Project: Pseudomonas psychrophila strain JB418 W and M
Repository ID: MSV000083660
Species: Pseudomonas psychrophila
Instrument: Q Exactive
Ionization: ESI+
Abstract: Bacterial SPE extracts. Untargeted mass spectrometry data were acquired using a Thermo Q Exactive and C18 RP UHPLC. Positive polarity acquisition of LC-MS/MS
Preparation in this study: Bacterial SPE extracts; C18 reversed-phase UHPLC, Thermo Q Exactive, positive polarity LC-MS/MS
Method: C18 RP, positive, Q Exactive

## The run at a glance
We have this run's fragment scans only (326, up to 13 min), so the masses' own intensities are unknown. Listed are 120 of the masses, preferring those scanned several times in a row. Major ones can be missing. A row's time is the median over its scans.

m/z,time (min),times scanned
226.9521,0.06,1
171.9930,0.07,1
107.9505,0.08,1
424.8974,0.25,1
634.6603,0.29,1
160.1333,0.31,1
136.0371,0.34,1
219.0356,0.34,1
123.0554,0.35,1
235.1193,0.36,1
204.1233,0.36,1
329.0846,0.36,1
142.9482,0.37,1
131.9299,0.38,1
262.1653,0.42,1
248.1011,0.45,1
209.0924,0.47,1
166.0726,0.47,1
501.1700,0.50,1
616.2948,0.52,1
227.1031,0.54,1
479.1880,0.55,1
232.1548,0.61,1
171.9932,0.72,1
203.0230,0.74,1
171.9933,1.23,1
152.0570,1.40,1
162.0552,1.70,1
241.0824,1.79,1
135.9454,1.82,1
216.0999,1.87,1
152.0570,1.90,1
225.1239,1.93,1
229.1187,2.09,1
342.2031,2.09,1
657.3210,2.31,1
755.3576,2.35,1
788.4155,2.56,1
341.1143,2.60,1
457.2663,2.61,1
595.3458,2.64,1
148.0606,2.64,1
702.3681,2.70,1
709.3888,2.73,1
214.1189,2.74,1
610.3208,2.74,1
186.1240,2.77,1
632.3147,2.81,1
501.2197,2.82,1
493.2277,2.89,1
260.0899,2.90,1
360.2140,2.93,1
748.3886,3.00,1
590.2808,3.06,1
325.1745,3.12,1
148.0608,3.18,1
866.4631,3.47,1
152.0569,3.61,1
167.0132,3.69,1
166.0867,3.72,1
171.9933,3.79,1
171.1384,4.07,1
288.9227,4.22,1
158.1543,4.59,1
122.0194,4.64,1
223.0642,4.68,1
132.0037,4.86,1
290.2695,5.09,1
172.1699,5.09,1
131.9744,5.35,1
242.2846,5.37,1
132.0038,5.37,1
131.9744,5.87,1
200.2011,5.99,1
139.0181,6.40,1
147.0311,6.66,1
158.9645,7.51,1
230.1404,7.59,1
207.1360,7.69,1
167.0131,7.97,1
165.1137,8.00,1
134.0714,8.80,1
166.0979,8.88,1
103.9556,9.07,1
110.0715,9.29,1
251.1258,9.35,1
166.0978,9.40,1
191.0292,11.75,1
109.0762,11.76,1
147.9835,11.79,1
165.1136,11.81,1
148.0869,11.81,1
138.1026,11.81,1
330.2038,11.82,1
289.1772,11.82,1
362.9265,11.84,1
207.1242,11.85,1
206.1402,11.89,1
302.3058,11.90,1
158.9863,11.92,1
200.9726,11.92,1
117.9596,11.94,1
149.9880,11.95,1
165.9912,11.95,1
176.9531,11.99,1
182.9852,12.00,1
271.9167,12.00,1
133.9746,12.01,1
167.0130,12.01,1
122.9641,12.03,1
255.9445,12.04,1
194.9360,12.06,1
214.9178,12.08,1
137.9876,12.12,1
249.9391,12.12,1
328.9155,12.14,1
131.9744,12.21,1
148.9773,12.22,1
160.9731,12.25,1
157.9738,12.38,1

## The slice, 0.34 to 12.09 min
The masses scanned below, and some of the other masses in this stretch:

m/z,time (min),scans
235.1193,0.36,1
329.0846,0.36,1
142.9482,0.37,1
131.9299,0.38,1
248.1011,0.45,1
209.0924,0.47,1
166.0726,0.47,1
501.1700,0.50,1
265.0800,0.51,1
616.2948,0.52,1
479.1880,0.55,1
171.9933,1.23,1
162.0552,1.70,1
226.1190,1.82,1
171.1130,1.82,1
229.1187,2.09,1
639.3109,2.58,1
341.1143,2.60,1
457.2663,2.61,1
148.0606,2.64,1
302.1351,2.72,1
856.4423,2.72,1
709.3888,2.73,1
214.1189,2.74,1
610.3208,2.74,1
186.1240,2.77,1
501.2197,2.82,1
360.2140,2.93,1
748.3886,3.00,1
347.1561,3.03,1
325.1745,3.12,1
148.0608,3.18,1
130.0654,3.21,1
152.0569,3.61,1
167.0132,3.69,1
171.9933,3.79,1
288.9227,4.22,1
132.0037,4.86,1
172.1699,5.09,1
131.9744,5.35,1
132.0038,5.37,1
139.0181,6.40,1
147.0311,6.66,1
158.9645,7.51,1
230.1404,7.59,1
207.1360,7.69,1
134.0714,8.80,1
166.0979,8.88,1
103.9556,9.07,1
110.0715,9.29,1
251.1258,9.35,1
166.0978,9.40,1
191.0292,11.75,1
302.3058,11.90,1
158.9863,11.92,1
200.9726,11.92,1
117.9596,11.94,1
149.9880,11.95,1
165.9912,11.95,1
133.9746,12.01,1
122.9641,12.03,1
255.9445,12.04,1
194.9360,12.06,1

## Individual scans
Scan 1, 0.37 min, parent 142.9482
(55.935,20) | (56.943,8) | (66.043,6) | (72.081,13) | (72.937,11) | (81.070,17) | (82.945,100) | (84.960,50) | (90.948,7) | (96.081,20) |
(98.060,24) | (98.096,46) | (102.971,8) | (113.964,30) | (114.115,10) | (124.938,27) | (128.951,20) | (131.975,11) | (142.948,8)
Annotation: Reads as inorganic or metal-containing ion.

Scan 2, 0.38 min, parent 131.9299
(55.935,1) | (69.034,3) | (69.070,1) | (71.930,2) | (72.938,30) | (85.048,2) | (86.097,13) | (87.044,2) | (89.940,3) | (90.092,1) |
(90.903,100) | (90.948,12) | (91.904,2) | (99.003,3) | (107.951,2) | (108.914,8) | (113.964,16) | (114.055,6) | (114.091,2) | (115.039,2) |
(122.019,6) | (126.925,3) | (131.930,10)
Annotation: Reads as inorganic or metal-containing ion.

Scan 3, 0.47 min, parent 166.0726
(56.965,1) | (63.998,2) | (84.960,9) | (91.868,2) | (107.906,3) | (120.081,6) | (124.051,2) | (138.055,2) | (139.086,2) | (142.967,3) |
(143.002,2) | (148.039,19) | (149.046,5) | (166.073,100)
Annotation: Composition C6H8N5O+; not identified further. This scan alone may not settle the call.

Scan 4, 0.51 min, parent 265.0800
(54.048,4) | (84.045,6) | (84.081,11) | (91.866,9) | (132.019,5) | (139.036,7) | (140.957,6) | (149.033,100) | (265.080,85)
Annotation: [M+Na]+ of C10H14N2O5; probably Thymidine, Cc1cn(C2CC(O)C(CO)O2)c(=O)[nH]c1=O or a near isomer.
Annotated peaks: 84.045: C4H6NO+; 84.081: C5H10N+; 149.033: C5H6N2NaO2+; 265.080: C10H14N2NaO5+ (precursor)
Structure candidates for C10H14N2O5 [M+Na]+, most likely first: 0.47 Thymidine, Cc1cn(C2CC(O)C(CO)O2)c(=O)[nH]c1=O; 0.04 Cc1cn(C2OCC(O)C2CO)c(=O)nc1O; 0.49 other

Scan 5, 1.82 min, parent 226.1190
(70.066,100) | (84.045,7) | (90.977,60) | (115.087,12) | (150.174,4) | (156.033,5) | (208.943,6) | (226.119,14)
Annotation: Best ion formula, uncertain: C10H16N3O3+. This spectrum alone may not be enough to confirm it.
Annotated peaks: 70.066: C4H8N+; 84.045: C4H6NO+; 115.087: C5H11N2O+; 226.119: C10H16N3O3+ (precursor)

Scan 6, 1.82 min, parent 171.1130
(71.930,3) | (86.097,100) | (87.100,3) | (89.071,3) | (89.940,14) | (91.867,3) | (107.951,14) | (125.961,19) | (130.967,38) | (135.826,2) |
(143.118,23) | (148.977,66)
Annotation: Best ion formula, uncertain: C8H15N2O2+. This spectrum alone may not be enough to confirm it. Much of the strong signal is not assigned to this ion.

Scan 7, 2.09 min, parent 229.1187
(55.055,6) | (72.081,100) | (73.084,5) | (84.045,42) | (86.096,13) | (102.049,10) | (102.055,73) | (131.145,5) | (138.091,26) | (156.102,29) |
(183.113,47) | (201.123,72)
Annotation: Composition C10H17N2O4+; not identified further. This scan alone may not settle the call.
Annotated peaks: 55.055: C4H7+; 72.081: C4H10N+; 84.045: C4H6NO+; 86.096: C5H12N+; 102.055: C4H8NO2+; 138.091: C8H12NO+; 156.102: C8H14NO2+; 183.113: C9H15N2O2+; 201.123: C9H17N2O3+

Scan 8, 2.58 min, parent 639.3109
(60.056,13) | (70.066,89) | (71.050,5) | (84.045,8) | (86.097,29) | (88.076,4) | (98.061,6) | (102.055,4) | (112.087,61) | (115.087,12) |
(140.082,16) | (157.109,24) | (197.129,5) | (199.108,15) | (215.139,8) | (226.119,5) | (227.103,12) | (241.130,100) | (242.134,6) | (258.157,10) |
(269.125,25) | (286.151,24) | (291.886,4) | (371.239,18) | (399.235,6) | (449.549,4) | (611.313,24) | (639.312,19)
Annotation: By mass alone: 140.082 C6H10N3O+, 115.087 C5H11N2O+, 112.087 C5H10N3+, 98.061 C5H8NO+, 86.097 C5H12N+, 84.045 C4H6NO+, 71.050 C4H7O+, 70.066 C4H8N+. Often a marker: 86.097 (leucine or isoleucine immonium), 70.066 (proline immonium); isomers are possible. Formula: undetermined. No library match.

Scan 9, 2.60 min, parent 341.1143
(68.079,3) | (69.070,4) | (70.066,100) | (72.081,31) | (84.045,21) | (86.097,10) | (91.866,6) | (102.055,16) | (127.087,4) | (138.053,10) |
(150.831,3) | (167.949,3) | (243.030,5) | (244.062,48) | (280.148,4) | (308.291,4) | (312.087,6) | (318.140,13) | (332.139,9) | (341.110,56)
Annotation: By mass alone: 102.055 C4H8NO2+, 86.097 C5H12N+, 84.045 C4H6NO+, 72.081 C4H10N+, 70.066 C4H8N+. Often a marker: 84.045 (glutamate or glutamine fragment), 70.066 (proline immonium); isomers are possible. Formula: undetermined. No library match.

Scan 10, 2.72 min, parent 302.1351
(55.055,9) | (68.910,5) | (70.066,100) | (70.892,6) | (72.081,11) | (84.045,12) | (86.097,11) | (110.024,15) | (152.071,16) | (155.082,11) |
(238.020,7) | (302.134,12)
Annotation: C12H20N3O6+; most likely C12H19N3O6 as [M+H]+. No structure assigned.
Annotated peaks: 55.055: C4H7+; 70.066: C4H8N+; 72.081: C4H10N+; 84.045: C4H6NO+; 86.097: C5H12N+; 110.024: C5H4NO2+; 152.071: C8H10NO2+; 155.082: C7H11N2O2+; 302.134: C12H20N3O6+ (precursor)
Structure candidates for C12H19N3O6 [M+H]+, most likely first: 0.26 Glypromate, NCC(=O)N1CCCC1C(=O)NC(CCC(=O)O)C(=O)O; 0.04 Pro-Glu-Gly, O=C(O)CCC(NC(=O)C1CCCN1)C(=O)NCC(=O)O; 0.04 Glu-Pro-Gly, NC(CCC(=O)O)C(=O)N1CCCC1C(=O)NCC(=O)O; 0.03 Gly-Glu-Pro, NCC(=O)NC(CCC(=O)O)C(=O)N1CCCC1C(=O)O; 0.63 other

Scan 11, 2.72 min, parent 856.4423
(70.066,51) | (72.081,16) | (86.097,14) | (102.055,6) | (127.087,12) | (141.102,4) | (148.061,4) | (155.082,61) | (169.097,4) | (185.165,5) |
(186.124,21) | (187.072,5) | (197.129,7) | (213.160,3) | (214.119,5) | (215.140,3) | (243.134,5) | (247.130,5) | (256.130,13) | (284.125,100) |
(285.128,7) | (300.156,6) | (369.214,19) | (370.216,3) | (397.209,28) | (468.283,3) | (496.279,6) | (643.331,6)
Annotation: C37H62N9O14+; most likely C37H61N9O14 as [M+H]+. No structure assigned. Class: Carboxylic acids and derivatives.
Annotated peaks: 70.066: C4H8N+; 72.081: C4H10N+; 86.097: C5H12N+; 102.055: C4H8NO2+; 127.087: C6H11N2O+; 155.082: C7H11N2O2+; 169.097: C8H13N2O2+; 185.165: C10H21N2O+; 186.124: C8H16N3O2+; 197.129: C10H17N2O2+; 214.119: C9H16N3O3+; 243.134: C11H19N2O4+; 256.130: C11H18N3O4+

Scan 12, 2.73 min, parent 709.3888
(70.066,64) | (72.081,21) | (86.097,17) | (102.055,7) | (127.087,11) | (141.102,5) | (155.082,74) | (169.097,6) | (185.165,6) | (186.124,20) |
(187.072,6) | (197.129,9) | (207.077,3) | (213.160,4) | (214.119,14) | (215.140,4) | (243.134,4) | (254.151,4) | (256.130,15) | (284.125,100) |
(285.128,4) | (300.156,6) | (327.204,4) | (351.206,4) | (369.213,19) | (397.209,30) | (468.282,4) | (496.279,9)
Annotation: C32H53N8O10+; most likely C32H52N8O10 as [M+H]+. No structure assigned.
Annotated peaks: 70.066: C4H8N+; 72.081: C4H10N+; 86.097: C5H12N+; 102.055: C4H8NO2+; 127.087: C6H11N2O+; 141.102: C7H13N2O+; 155.082: C7H11N2O2+; 169.097: C8H13N2O2+; 185.165: C10H21N2O+; 186.124: C8H16N3O2+; 187.072: C7H11N2O4+; 197.129: C10H17N2O2+; 214.119: C9H16N3O3+; 215.140: C10H19N2O3+; 243.134: C11H19N2O4+; 254.151: C12H20N3O3+; 256.130: C11H18N3O4+; 284.125: C12H18N3O5+

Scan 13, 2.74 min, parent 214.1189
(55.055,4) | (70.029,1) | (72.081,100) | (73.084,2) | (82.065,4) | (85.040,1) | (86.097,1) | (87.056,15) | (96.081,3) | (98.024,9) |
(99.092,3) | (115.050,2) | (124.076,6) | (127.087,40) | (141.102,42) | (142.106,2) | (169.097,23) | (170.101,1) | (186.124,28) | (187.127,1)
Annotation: Composition C9H16N3O3+; not identified further. Class: Carboxylic acids and derivatives.
Annotated peaks: 72.081: C4H10N+; 87.056: C3H7N2O+; 98.024: C4H4NO2+; 124.076: C7H10NO+; 127.087: C6H11N2O+; 141.102: C7H13N2O+; 169.097: C8H13N2O2+; 186.124: C8H16N3O2+
Structure candidates, most likely first: 0.22 Asn-Val, CC(C)C(NC(=O)C(N)CC(N)=O)C(=O)O as [M+H-H2O]+; 0.13 2-[(2S,5S)-3,6-dioxo-5-propan-2-ylpiperazin-2-yl]acetamide, CC(C)C1NC(=O)C(CC(N)=O)NC1=O as [M+H]+ (in silico); 0.65 other

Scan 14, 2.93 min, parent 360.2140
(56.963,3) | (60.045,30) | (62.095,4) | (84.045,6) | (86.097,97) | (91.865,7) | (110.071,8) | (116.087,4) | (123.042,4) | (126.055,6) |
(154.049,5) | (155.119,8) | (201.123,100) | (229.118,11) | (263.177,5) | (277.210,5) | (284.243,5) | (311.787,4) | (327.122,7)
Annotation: C16H30N3O6+; most likely C16H29N3O6 as [M+H]+. No structure assigned. This scan alone may not settle the call.
Annotated peaks: 60.045: C2H6NO+; 84.045: C4H6NO+; 86.097: C5H12N+; 110.071: C5H8N3+; 126.055: C6H8NO2+; 155.119: C8H15N2O+; 201.123: C9H17N2O3+; 229.118: C10H17N2O4+

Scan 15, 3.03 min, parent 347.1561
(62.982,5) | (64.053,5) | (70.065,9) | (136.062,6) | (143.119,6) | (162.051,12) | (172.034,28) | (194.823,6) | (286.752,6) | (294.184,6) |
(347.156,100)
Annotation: By mass alone: 136.062 C5H6N5+, 70.065 C4H8N+. Often a marker: 136.062 (protonated adenine), 70.065 (proline immonium); isomers are possible. Formula: undetermined. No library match.

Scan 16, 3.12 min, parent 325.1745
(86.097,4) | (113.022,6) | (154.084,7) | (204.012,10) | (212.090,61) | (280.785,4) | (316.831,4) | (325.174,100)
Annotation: Best ion formula, uncertain: C14H26N2NaO5+. This scan alone may not settle the call.
Annotated peaks: 86.097: C5H12N+; 113.022: C3H6NaO3+; 154.084: C6H13NNaO2+; 212.090: C8H15NNaO4+; 325.174: C14H26N2NaO5+ (precursor)

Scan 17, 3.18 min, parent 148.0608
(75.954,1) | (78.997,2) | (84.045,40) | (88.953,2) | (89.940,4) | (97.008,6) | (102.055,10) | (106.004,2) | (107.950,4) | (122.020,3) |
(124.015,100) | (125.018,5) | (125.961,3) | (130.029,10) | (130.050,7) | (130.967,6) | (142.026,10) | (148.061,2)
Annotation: Composition C5H10NO4+; not identified further. Much of the strong signal is not assigned to this ion.

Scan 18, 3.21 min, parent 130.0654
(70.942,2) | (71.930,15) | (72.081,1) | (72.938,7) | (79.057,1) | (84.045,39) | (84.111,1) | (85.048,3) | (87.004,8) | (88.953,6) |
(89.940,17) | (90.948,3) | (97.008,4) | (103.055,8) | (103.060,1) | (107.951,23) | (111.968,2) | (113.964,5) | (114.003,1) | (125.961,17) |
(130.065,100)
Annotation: Best ion formula, uncertain: C9H8N+. Much of the strong signal is not assigned to this ion.

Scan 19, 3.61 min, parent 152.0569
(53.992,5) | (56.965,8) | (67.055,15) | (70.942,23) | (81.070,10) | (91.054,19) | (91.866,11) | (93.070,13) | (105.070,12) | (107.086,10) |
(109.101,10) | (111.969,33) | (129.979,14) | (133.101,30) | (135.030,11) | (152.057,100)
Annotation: Best ion formula, uncertain: C5H6N5O+. This spectrum alone may not be enough to confirm it. Much of the strong signal is not assigned to this ion.

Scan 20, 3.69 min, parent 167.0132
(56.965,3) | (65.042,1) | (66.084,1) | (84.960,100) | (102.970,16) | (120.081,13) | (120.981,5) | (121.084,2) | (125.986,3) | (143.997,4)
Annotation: Likely calcium adduct ion: CaC5H7N2O2+.

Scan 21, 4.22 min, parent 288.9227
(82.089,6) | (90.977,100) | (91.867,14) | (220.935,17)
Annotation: Reads as inorganic or metal-containing ion.

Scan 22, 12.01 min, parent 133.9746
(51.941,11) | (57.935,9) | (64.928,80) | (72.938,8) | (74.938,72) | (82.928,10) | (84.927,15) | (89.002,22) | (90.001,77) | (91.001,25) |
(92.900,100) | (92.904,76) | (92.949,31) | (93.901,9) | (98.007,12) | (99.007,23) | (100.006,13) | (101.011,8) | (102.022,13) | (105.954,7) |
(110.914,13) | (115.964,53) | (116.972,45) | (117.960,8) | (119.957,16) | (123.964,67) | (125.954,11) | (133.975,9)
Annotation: Reads as inorganic or metal-containing ion.

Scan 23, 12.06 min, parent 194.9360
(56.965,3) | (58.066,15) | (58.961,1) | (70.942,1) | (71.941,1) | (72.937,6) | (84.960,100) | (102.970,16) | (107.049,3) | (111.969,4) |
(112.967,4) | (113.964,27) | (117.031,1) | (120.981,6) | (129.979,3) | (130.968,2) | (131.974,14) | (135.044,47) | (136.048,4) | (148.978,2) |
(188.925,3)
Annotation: Reads as inorganic or metal-containing ion.

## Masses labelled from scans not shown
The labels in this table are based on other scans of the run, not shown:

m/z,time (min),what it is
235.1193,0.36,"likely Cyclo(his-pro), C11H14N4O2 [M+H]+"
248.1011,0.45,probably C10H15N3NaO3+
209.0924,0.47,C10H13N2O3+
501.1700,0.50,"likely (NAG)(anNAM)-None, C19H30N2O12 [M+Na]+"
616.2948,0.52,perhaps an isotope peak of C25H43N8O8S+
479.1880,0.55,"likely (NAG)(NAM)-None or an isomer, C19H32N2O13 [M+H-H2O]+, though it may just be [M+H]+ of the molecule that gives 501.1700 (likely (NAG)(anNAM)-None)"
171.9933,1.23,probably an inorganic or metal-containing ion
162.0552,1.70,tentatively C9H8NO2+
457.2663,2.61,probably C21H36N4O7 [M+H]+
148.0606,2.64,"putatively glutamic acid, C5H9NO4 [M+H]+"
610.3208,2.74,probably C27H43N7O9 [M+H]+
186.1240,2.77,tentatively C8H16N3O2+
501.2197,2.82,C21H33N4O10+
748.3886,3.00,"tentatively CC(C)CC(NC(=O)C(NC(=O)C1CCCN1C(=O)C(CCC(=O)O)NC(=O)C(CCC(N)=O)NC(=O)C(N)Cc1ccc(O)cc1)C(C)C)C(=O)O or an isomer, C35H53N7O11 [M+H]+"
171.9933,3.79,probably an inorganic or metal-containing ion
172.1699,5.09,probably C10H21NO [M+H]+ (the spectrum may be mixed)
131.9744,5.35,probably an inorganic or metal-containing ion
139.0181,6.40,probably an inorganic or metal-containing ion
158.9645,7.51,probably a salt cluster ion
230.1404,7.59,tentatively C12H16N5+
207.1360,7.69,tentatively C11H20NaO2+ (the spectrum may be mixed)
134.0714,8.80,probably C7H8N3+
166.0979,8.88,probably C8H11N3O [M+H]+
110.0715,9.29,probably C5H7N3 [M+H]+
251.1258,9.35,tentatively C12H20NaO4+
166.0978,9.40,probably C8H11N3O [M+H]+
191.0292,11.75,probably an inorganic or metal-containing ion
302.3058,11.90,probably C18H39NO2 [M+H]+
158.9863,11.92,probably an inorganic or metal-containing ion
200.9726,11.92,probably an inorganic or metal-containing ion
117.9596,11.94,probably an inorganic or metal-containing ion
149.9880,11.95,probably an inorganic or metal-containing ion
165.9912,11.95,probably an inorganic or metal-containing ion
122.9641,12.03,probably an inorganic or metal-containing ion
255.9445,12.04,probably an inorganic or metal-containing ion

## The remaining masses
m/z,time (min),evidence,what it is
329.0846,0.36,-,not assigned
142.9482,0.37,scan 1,probably an inorganic or metal-containing ion
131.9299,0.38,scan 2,probably an inorganic or metal-containing ion
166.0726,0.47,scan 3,probably C6H8N5O+
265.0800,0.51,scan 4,"likely Thymidine or an isomer, C10H14N2O5 [M+Na]+"
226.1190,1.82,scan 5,tentatively C10H16N3O3+
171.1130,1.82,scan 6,tentatively C8H15N2O2+ (the spectrum may be mixed)
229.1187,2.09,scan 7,probably C10H17N2O4+
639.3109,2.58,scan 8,not assigned
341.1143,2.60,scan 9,not assigned
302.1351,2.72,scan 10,probably C12H19N3O6 [M+H]+
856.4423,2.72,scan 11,probably C37H61N9O14 [M+H]+
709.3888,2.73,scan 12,probably C32H52N8O10 [M+H]+
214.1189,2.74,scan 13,C9H16N3O3+
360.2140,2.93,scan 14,probably C16H29N3O6 [M+H]+
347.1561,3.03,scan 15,not assigned
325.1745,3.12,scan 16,tentatively C14H26N2NaO5+
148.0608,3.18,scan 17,probably C5H10NO4+ (the spectrum may be mixed)
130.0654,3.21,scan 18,tentatively C9H8N+ (the spectrum may be mixed)
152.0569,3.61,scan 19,tentatively C5H6N5O+ (the spectrum may be mixed)
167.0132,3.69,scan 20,probably a calcium adduct ion
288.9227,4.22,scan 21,probably an inorganic or metal-containing ion
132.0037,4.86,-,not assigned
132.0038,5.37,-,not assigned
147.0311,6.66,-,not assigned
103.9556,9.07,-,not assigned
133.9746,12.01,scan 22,probably an inorganic or metal-containing ion
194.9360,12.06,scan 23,probably an inorganic or metal-containing ion